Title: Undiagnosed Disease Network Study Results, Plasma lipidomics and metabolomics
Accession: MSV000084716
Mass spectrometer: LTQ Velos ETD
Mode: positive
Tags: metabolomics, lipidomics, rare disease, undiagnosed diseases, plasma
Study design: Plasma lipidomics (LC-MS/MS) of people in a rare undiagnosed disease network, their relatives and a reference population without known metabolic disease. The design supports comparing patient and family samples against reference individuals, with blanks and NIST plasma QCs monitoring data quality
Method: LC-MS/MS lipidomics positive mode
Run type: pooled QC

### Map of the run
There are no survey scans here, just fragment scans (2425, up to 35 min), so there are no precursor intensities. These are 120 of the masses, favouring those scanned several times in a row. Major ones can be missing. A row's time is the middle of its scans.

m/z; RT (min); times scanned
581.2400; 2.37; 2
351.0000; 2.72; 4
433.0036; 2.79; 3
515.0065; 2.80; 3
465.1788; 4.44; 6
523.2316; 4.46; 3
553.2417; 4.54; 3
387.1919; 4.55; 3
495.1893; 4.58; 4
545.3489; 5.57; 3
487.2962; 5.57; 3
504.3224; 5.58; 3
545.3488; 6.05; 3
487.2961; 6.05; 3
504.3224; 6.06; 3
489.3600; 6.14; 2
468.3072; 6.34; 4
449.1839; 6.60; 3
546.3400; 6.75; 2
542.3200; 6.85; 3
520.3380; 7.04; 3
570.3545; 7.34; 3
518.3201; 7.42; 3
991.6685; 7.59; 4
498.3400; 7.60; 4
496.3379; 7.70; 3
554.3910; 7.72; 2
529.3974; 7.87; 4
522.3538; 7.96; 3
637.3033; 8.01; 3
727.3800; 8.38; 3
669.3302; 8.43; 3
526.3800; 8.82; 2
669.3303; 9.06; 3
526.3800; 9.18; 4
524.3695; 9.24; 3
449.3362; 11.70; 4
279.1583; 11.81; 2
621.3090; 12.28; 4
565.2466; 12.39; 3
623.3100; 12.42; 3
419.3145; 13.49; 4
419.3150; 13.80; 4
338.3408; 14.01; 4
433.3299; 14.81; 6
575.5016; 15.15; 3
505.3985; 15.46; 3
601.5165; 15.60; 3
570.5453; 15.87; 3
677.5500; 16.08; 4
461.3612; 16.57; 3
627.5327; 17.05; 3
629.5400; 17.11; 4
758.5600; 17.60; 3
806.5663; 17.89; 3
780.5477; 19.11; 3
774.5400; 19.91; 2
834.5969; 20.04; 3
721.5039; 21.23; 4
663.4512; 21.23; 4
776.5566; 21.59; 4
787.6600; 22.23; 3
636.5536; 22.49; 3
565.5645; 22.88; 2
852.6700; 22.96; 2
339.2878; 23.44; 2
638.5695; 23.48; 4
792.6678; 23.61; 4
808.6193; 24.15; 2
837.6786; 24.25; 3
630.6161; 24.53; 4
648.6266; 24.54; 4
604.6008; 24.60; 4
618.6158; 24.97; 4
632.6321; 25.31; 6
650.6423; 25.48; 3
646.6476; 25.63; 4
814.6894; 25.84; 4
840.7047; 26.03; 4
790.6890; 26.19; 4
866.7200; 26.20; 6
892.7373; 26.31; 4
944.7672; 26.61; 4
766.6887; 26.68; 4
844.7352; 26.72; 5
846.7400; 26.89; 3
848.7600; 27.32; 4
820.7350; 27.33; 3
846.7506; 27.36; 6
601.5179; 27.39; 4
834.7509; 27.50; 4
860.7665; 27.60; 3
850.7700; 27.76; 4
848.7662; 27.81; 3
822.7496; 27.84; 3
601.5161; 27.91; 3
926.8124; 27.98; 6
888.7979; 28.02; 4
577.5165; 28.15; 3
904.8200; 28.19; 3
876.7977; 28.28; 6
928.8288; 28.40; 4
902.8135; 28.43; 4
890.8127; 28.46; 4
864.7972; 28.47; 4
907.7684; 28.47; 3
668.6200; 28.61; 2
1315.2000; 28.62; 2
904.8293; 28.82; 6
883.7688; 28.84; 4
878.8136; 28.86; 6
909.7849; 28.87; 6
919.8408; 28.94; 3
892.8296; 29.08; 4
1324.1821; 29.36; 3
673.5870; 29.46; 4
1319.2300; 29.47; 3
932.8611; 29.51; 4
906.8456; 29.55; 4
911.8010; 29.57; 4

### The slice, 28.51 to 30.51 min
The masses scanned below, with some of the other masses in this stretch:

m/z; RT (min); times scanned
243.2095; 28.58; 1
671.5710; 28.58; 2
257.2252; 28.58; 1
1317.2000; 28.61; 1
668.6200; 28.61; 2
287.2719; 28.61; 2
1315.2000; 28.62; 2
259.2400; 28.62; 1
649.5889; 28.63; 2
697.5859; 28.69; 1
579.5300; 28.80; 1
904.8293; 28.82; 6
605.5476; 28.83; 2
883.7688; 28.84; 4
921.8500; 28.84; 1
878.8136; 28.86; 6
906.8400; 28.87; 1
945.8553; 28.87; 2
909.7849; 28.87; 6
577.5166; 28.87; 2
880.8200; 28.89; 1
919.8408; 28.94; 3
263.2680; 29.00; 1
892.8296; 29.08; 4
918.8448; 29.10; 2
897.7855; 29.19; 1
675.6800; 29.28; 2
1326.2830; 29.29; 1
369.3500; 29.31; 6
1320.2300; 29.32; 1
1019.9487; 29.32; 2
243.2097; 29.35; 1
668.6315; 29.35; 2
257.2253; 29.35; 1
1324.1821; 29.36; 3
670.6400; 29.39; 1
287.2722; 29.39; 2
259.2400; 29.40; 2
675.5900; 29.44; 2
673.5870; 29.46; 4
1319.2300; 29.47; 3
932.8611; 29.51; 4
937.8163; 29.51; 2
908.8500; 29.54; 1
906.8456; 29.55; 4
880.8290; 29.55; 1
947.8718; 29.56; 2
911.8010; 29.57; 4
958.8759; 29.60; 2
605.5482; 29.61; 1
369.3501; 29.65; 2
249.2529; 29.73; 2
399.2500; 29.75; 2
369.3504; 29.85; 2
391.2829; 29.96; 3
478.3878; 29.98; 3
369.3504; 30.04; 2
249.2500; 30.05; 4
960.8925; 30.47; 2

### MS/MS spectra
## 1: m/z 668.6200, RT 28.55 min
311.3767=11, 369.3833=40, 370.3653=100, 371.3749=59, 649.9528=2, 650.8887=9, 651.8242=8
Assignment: Best ion formula, uncertain: C41H82NO5+. A better scan would help confirm this.

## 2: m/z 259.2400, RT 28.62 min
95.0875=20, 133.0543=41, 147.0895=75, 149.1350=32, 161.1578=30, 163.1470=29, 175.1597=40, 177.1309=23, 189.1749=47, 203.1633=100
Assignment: Best ion formula, uncertain: C19H31+. A better scan would help confirm this. Some main peaks are unassigned, so the spectrum may be mixed.

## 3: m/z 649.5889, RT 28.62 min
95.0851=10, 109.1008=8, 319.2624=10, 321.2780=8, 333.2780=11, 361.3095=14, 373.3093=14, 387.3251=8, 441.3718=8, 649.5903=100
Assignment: A weak lead: CE 18:2, C45H76O2, [M+H]+. Confidence 0.51.
Fragment ions:
  649.5903 = precursor
  441.3718 = C30H49O2+
  387.3251 = C26H43O2+
  373.3093 = C25H41O2+
  361.3095 = C24H41O2+
  333.2780 = C22H37O2+
  321.2780 = C21H37O2+
  319.2624 = C21H35O2+
  109.1008 = C8H13+
  95.0851 = C7H11+

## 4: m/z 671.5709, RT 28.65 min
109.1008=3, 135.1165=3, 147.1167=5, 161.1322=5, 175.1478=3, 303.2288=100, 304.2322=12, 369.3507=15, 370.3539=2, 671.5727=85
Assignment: Appears at about the same time as scan 3, and together they fit one molecule, C45H76O2, as [M+H]+ there and [M+Na]+ here. A weak lead: CE 18:2, C45H76O2, [M+Na]+. Confidence 0.58.
Fragment ions:
  671.5727 = precursor
  369.3507 = C27H45+
  303.2288 = C18H32NaO2+
  161.1322 = C12H17+
  147.1167 = C11H15+

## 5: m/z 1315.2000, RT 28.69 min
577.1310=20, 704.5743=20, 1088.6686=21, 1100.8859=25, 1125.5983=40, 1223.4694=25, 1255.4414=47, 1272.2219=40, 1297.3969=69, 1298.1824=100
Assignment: The ion is C90H156NO4+. Another ion of the same compound would help confirm this.

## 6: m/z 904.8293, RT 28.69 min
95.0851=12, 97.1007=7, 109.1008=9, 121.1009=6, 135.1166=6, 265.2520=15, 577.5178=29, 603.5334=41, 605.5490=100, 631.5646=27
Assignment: triacylglycerol; TG 54:2; C57H106O6; [M+NH4]+.
Fragment ions:
  631.5646 = C41H75O4+
  605.5490 = C39H73O4+
  603.5334 = C39H71O4+
  577.5178 = C37H69O4+
  265.2520 = C18H33O+
  135.1166 = C10H15+
  121.1009 = C9H13+
  109.1008 = C8H13+
  97.1007 = C7H13+
  95.0851 = C7H11+

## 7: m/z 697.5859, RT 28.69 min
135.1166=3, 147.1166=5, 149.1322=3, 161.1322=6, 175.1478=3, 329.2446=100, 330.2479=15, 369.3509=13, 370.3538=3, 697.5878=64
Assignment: Ion C47H78NaO2+, likely [M+Na]+ of C47H78O2; structure open. Confidence 0.94. Class: Steroids and steroid derivatives.
Fragment ions:
  697.5878 = precursor
  369.3509 = C27H45+
  329.2446 = C20H34NaO2+
  161.1322 = C12H17+
  147.1166 = C11H15+

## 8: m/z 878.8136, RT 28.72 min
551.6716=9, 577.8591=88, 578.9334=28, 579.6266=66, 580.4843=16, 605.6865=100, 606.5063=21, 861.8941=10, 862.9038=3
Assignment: Best ion formula, uncertain: C55H108NO6+.

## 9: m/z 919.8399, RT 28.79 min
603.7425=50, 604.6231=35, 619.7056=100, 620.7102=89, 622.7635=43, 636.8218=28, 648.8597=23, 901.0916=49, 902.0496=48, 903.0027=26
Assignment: Best ion formula, uncertain: C57H111N2O6+. Another ion of the same compound would help confirm this.

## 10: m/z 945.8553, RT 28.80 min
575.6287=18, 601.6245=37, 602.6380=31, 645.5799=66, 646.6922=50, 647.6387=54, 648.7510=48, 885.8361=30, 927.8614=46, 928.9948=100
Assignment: Best ion formula, uncertain: C59H113N2O6+. Another ion of the same compound would help confirm this.

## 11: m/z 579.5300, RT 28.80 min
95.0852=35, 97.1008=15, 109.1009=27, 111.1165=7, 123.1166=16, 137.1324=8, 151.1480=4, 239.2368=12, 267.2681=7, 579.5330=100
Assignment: Best ion formula, uncertain: C37H71O4+.
Fragment ions:
  579.5330 = precursor
  267.2681 = C18H35O+
  239.2368 = C16H31O+
  151.1480 = C11H19+
  137.1324 = C10H17+
  123.1166 = C9H15+
  111.1165 = C8H15+
  109.1009 = C8H13+
  97.1008 = C7H13+
  95.0852 = C7H11+

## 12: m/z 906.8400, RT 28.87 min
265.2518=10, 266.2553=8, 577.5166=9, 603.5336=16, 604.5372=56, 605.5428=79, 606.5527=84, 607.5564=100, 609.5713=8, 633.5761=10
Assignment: Best ion formula, uncertain: C57H112NO6+. A better scan would help confirm this.

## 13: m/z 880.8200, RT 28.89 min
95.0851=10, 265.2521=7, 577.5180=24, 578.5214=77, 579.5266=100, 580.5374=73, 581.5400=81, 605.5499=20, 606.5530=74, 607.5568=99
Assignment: The ion is C55H108NO6+. What was isolated is the M+2 isotope of that ion.

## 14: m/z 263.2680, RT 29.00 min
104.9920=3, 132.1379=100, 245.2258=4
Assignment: Best ion formula, uncertain: C14H35N2O2+. Confidence 0.74.
Fragment ions:
  132.1379 = C7H18NO+ (loss of C7H17NO)

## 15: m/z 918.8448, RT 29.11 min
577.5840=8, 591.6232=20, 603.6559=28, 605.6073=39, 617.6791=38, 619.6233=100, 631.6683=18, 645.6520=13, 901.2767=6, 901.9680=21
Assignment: Best ion formula, uncertain: C58H112NO6+. A better scan would help confirm this. Confidence 0.81.
Fragment ions:
  645.6520 = C44H85O2+

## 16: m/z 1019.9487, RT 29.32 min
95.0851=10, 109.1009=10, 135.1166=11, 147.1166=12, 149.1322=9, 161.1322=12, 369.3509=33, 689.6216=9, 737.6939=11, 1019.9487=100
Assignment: Ion C72H123O2+, likely [M+H]+ of C72H122O2; structure open. A better scan would help confirm this. Confidence 0.71.
Structure candidates for C72H122O2 [M+H]+, most likely first:
  CC(C)CCCC(C)C1CCC2C3CC=C4CC(CCCCCCCCC=CCCCCCCCC(=O)OC5CCC6(C)C(=CCC7C6CCC6(C)C(C(C)CCCC(C)C)CCC76)C5)CCC4(C)C3CCC12C, p=0.25
  not listed, p=0.75
Fragment ions:
  1019.9487 = precursor
  737.6939 = C54H89+
  689.6216 = C48H81O2+
  369.3509 = C27H45+
  161.1322 = C12H17+
  149.1322 = C11H17+
  147.1166 = C11H15+
  135.1166 = C10H15+
  109.1009 = C8H13+
  95.0851 = C7H11+

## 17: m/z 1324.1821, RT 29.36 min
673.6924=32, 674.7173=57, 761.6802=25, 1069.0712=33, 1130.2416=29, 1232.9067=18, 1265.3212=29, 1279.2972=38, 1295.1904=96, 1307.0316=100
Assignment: The ion is C90H156NaO4+. Another ion of the same compound would help confirm this.

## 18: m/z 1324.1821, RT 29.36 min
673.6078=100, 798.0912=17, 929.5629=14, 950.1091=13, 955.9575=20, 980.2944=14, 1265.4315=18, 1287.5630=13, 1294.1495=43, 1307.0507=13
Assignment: The ion is C90H156NaO4+. Another ion of the same compound would help confirm this.

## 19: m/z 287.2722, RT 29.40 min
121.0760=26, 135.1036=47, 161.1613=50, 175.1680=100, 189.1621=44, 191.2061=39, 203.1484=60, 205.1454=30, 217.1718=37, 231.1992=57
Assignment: The ion is C21H35+. A better scan would help confirm this. Some main peaks are unassigned, so the spectrum may be mixed.

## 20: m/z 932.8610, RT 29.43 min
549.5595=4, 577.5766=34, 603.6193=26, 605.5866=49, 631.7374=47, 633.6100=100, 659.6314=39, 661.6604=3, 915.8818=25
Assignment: The ion is C59H114NO6+. A better scan would help confirm this.

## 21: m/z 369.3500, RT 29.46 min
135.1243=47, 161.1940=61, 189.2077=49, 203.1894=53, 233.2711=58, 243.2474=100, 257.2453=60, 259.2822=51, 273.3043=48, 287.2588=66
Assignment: Best ion formula, uncertain: C27H45+. A better scan would help confirm this. Some main peaks are unassigned, so the spectrum may be mixed.

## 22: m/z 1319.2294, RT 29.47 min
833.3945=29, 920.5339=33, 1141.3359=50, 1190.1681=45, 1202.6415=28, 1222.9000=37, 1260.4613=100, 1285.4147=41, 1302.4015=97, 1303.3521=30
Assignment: Best ion formula, uncertain: C90H160NO4+. Another ion of the same compound would help confirm this.

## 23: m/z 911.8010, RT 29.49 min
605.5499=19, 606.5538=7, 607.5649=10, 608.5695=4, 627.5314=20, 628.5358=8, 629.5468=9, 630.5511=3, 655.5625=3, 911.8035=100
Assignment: Ion C57H108NaO6+, likely [M+Na]+ of C57H108O6; structure open. Confidence 0.87. Class: Glycerolipids.
Fragment ions:
  911.8035 = precursor
  655.5625 = C41H76NaO4+
  627.5314 = C39H72NaO4+
  605.5499 = C39H73O4+

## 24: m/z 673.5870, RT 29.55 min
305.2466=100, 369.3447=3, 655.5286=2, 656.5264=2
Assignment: Ion C45H78NaO2+, likely [M+Na]+ of C45H78O2; structure open. Confidence 0.76. Class: Steroids and steroid derivatives. A better scan would help confirm this.
Fragment ions:
  305.2466 = C20H33O2+

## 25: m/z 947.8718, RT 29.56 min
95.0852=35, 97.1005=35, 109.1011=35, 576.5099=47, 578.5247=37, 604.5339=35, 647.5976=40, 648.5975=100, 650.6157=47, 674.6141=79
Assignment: Best ion formula, uncertain: C59H115N2O6+. Another ion of the same compound would help confirm this.

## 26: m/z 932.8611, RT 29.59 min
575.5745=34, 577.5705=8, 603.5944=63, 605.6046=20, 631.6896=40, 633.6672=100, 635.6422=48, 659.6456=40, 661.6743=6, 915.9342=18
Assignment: The ion is C59H114NO6+. A better scan would help confirm this.

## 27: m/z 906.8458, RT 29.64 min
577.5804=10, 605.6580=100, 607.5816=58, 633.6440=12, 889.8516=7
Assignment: Comes out with scan 23, and the two masses fit one molecule, C57H108O6, as [M+Na]+ there and [M+NH4]+ here. That would make the ion C57H112NO6+.
Fragment ions:
  605.6580 = C42H85O+

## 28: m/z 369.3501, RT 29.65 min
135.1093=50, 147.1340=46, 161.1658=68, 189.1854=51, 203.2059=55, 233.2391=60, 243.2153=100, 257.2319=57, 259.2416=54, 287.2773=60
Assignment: The ion is C27H45+. A better scan would help confirm this. Some main peaks are unassigned, so the spectrum may be mixed.

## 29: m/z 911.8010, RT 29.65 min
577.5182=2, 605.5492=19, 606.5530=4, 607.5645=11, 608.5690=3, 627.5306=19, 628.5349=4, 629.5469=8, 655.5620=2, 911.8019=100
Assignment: Ion C57H108NaO6+, likely [M+Na]+ of C57H108O6; structure open. Confidence 0.87. Class: Glycerolipids.
Fragment ions:
  911.8019 = precursor
  655.5620 = C41H76NaO4+
  627.5306 = C39H72NaO4+
  577.5182 = C37H69O4+

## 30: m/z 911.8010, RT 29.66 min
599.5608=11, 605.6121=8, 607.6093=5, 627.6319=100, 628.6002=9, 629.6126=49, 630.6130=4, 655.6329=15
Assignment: The ion is C57H108NaO6+. A better scan would help confirm this.

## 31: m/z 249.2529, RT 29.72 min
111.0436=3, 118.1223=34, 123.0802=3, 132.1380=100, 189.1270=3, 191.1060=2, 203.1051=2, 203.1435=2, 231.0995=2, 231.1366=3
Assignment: Low-mass fragments fit 132.1380 C7H18NO+, 118.1223 C6H16NO+.

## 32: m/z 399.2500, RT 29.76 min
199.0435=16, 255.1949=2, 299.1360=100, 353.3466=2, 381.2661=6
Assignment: The ion is C18H40O7P+. A better scan would help confirm this. Some main peaks are unassigned, so the spectrum may be mixed.

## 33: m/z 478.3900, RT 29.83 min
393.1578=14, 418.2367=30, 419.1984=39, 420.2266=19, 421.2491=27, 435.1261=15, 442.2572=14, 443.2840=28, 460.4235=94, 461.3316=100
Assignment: Best ion formula, uncertain: C29H52NO4+. A better scan would help confirm this.

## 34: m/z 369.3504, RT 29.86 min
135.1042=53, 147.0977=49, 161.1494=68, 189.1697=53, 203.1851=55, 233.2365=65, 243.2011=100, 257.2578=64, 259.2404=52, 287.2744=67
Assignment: Best ion formula, uncertain: C27H45+. A better scan would help confirm this. Some main peaks are unassigned, so the spectrum may be mixed.

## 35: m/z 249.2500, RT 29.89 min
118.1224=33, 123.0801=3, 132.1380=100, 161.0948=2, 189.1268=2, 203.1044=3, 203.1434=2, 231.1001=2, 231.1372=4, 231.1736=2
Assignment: No annotation.

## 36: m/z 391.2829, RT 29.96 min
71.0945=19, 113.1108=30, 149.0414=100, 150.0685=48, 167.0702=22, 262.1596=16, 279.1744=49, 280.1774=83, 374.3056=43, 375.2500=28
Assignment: Best ion formula, uncertain: C24H39O4+. A better scan would help confirm this. Some main peaks are unassigned, so the spectrum may be mixed.

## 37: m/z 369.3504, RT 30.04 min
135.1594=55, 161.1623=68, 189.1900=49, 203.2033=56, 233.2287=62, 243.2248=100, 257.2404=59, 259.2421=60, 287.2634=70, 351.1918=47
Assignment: The ion is C27H45+. A better scan would help confirm this. Some main peaks are unassigned, so the spectrum may be mixed.

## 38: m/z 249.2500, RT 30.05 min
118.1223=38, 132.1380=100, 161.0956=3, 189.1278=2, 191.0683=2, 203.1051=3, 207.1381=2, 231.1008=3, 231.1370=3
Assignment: Not annotated.

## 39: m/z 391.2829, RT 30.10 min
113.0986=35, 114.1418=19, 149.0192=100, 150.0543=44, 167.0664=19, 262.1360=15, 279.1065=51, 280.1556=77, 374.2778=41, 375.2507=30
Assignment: Best ion formula, uncertain: C24H39O4+. Some main peaks are unassigned, so the spectrum may be mixed.

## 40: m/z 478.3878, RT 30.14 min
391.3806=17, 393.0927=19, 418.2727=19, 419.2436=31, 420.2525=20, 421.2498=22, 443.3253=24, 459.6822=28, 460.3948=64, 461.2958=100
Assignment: Best ion formula, uncertain: C29H52NO4+. A better scan would help confirm this.

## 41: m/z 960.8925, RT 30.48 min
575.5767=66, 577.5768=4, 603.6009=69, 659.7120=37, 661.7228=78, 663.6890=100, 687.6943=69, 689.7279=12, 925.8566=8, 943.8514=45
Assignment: The ion is C61H118NO6+. Confidence 0.95. Class: Glycerolipids.
Fragment ions:
  925.8566 = C61H113O5+ (loss of H2O + NH3)
  661.7228 = C46H93O+
  575.5767 = C39H75O2+

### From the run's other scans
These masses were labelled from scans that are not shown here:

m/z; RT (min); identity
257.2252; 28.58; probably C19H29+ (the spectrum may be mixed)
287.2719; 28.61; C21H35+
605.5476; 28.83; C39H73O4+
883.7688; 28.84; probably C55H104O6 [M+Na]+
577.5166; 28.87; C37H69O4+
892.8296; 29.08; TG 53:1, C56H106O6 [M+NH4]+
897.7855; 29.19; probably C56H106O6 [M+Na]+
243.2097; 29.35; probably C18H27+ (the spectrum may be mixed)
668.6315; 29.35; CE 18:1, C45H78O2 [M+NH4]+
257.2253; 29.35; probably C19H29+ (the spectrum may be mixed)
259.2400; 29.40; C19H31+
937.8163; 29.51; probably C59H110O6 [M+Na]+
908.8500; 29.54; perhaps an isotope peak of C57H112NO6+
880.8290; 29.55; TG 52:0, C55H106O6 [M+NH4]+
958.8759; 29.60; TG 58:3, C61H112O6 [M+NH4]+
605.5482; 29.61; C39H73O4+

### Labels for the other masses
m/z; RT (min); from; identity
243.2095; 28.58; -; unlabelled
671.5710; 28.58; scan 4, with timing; probably [M+Na]+ of the molecule that gives 649.5889 (tentatively CE 18:2)
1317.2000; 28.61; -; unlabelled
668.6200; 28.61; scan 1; tentatively C41H82NO5+
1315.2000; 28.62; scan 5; probably C90H156NO4+
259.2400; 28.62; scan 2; tentatively C19H31+ (the spectrum may be mixed)
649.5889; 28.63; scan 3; tentatively CE 18:2, C45H76O2 [M+H]+
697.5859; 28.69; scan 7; probably C47H78O2 [M+Na]+
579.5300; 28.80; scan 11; tentatively C37H71O4+
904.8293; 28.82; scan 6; TG 54:2, C57H106O6 [M+NH4]+
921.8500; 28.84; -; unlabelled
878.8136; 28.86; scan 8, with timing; probably [M+NH4]+ of the molecule that gives 883.7688 (C55H104O6)
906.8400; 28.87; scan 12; tentatively C57H112NO6+
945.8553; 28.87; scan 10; tentatively C59H113N2O6+
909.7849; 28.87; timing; probably [M+Na]+ of the molecule that gives 904.8293 (TG 54:2)
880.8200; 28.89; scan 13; perhaps an isotope peak of C55H108NO6+
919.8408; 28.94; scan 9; tentatively C57H111N2O6+
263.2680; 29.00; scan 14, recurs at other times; tentatively C14H35N2O2+ (perhaps background, or a peak's tail)
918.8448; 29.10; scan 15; tentatively C58H112NO6+
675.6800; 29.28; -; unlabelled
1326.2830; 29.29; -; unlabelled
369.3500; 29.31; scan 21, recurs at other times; tentatively C27H45+ (the spectrum may be mixed) (perhaps background, or a peak's tail)
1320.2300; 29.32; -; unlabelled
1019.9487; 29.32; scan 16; probably C72H122O2 [M+H]+
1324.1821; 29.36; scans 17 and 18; probably C90H156NaO4+
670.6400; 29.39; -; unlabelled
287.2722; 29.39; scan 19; probably C21H35+ (the spectrum may be mixed)
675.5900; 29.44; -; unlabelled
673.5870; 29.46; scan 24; probably C45H78O2 [M+Na]+
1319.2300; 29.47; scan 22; tentatively C90H160NO4+
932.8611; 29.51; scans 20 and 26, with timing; probably [M+NH4]+ of the molecule that gives 937.8163 (C59H110O6)
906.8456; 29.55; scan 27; probably C57H108O6 [M+NH4]+
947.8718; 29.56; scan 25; tentatively C59H115N2O6+
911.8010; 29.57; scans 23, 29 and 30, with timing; probably [M+Na]+ of the molecule that gives 906.8456 (C57H108O6)
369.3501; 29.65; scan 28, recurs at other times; probably C27H45+ (the spectrum may be mixed) (perhaps background, or a peak's tail)
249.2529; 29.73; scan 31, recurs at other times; unlabelled (perhaps background, or a peak's tail)
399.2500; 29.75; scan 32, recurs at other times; probably C18H40O7P+ (the spectrum may be mixed) (perhaps background, or a peak's tail)
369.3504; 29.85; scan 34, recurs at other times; tentatively C27H45+ (the spectrum may be mixed) (perhaps background, or a peak's tail)
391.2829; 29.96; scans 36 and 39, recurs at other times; tentatively C24H39O4+ (the spectrum may be mixed) (perhaps background, or a peak's tail)
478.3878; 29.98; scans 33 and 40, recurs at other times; tentatively C29H52NO4+ (perhaps background, or a peak's tail)
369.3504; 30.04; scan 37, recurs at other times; probably C27H45+ (the spectrum may be mixed) (perhaps background, or a peak's tail)
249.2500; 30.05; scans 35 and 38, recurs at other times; unlabelled (perhaps background, or a peak's tail)
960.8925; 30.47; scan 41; C61H118NO6+

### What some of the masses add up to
- At 28.63 min, 2 masses probably come from one molecule, tentatively CE 18:2 (C45H76O2): 649.5889 [M+H]+ and 671.5710 [M+Na]+.
- At 28.82 min, 2 masses probably come from one molecule, TG 54:2 (C57H106O6): 904.8293 [M+NH4]+ and 909.7849 [M+Na]+.
- At 28.84 min, 2 masses probably come from one molecule, C55H104O6: 883.7688 [M+Na]+ and 878.8136 [M+NH4]+.
- At 29.51 min, 2 masses probably come from one molecule, C59H110O6: 937.8163 [M+Na]+ and 932.8611 [M+NH4]+.
- At 29.55 min, 2 masses probably come from one molecule, C57H108O6: 906.8456 [M+NH4]+ and 911.8010 [M+Na]+.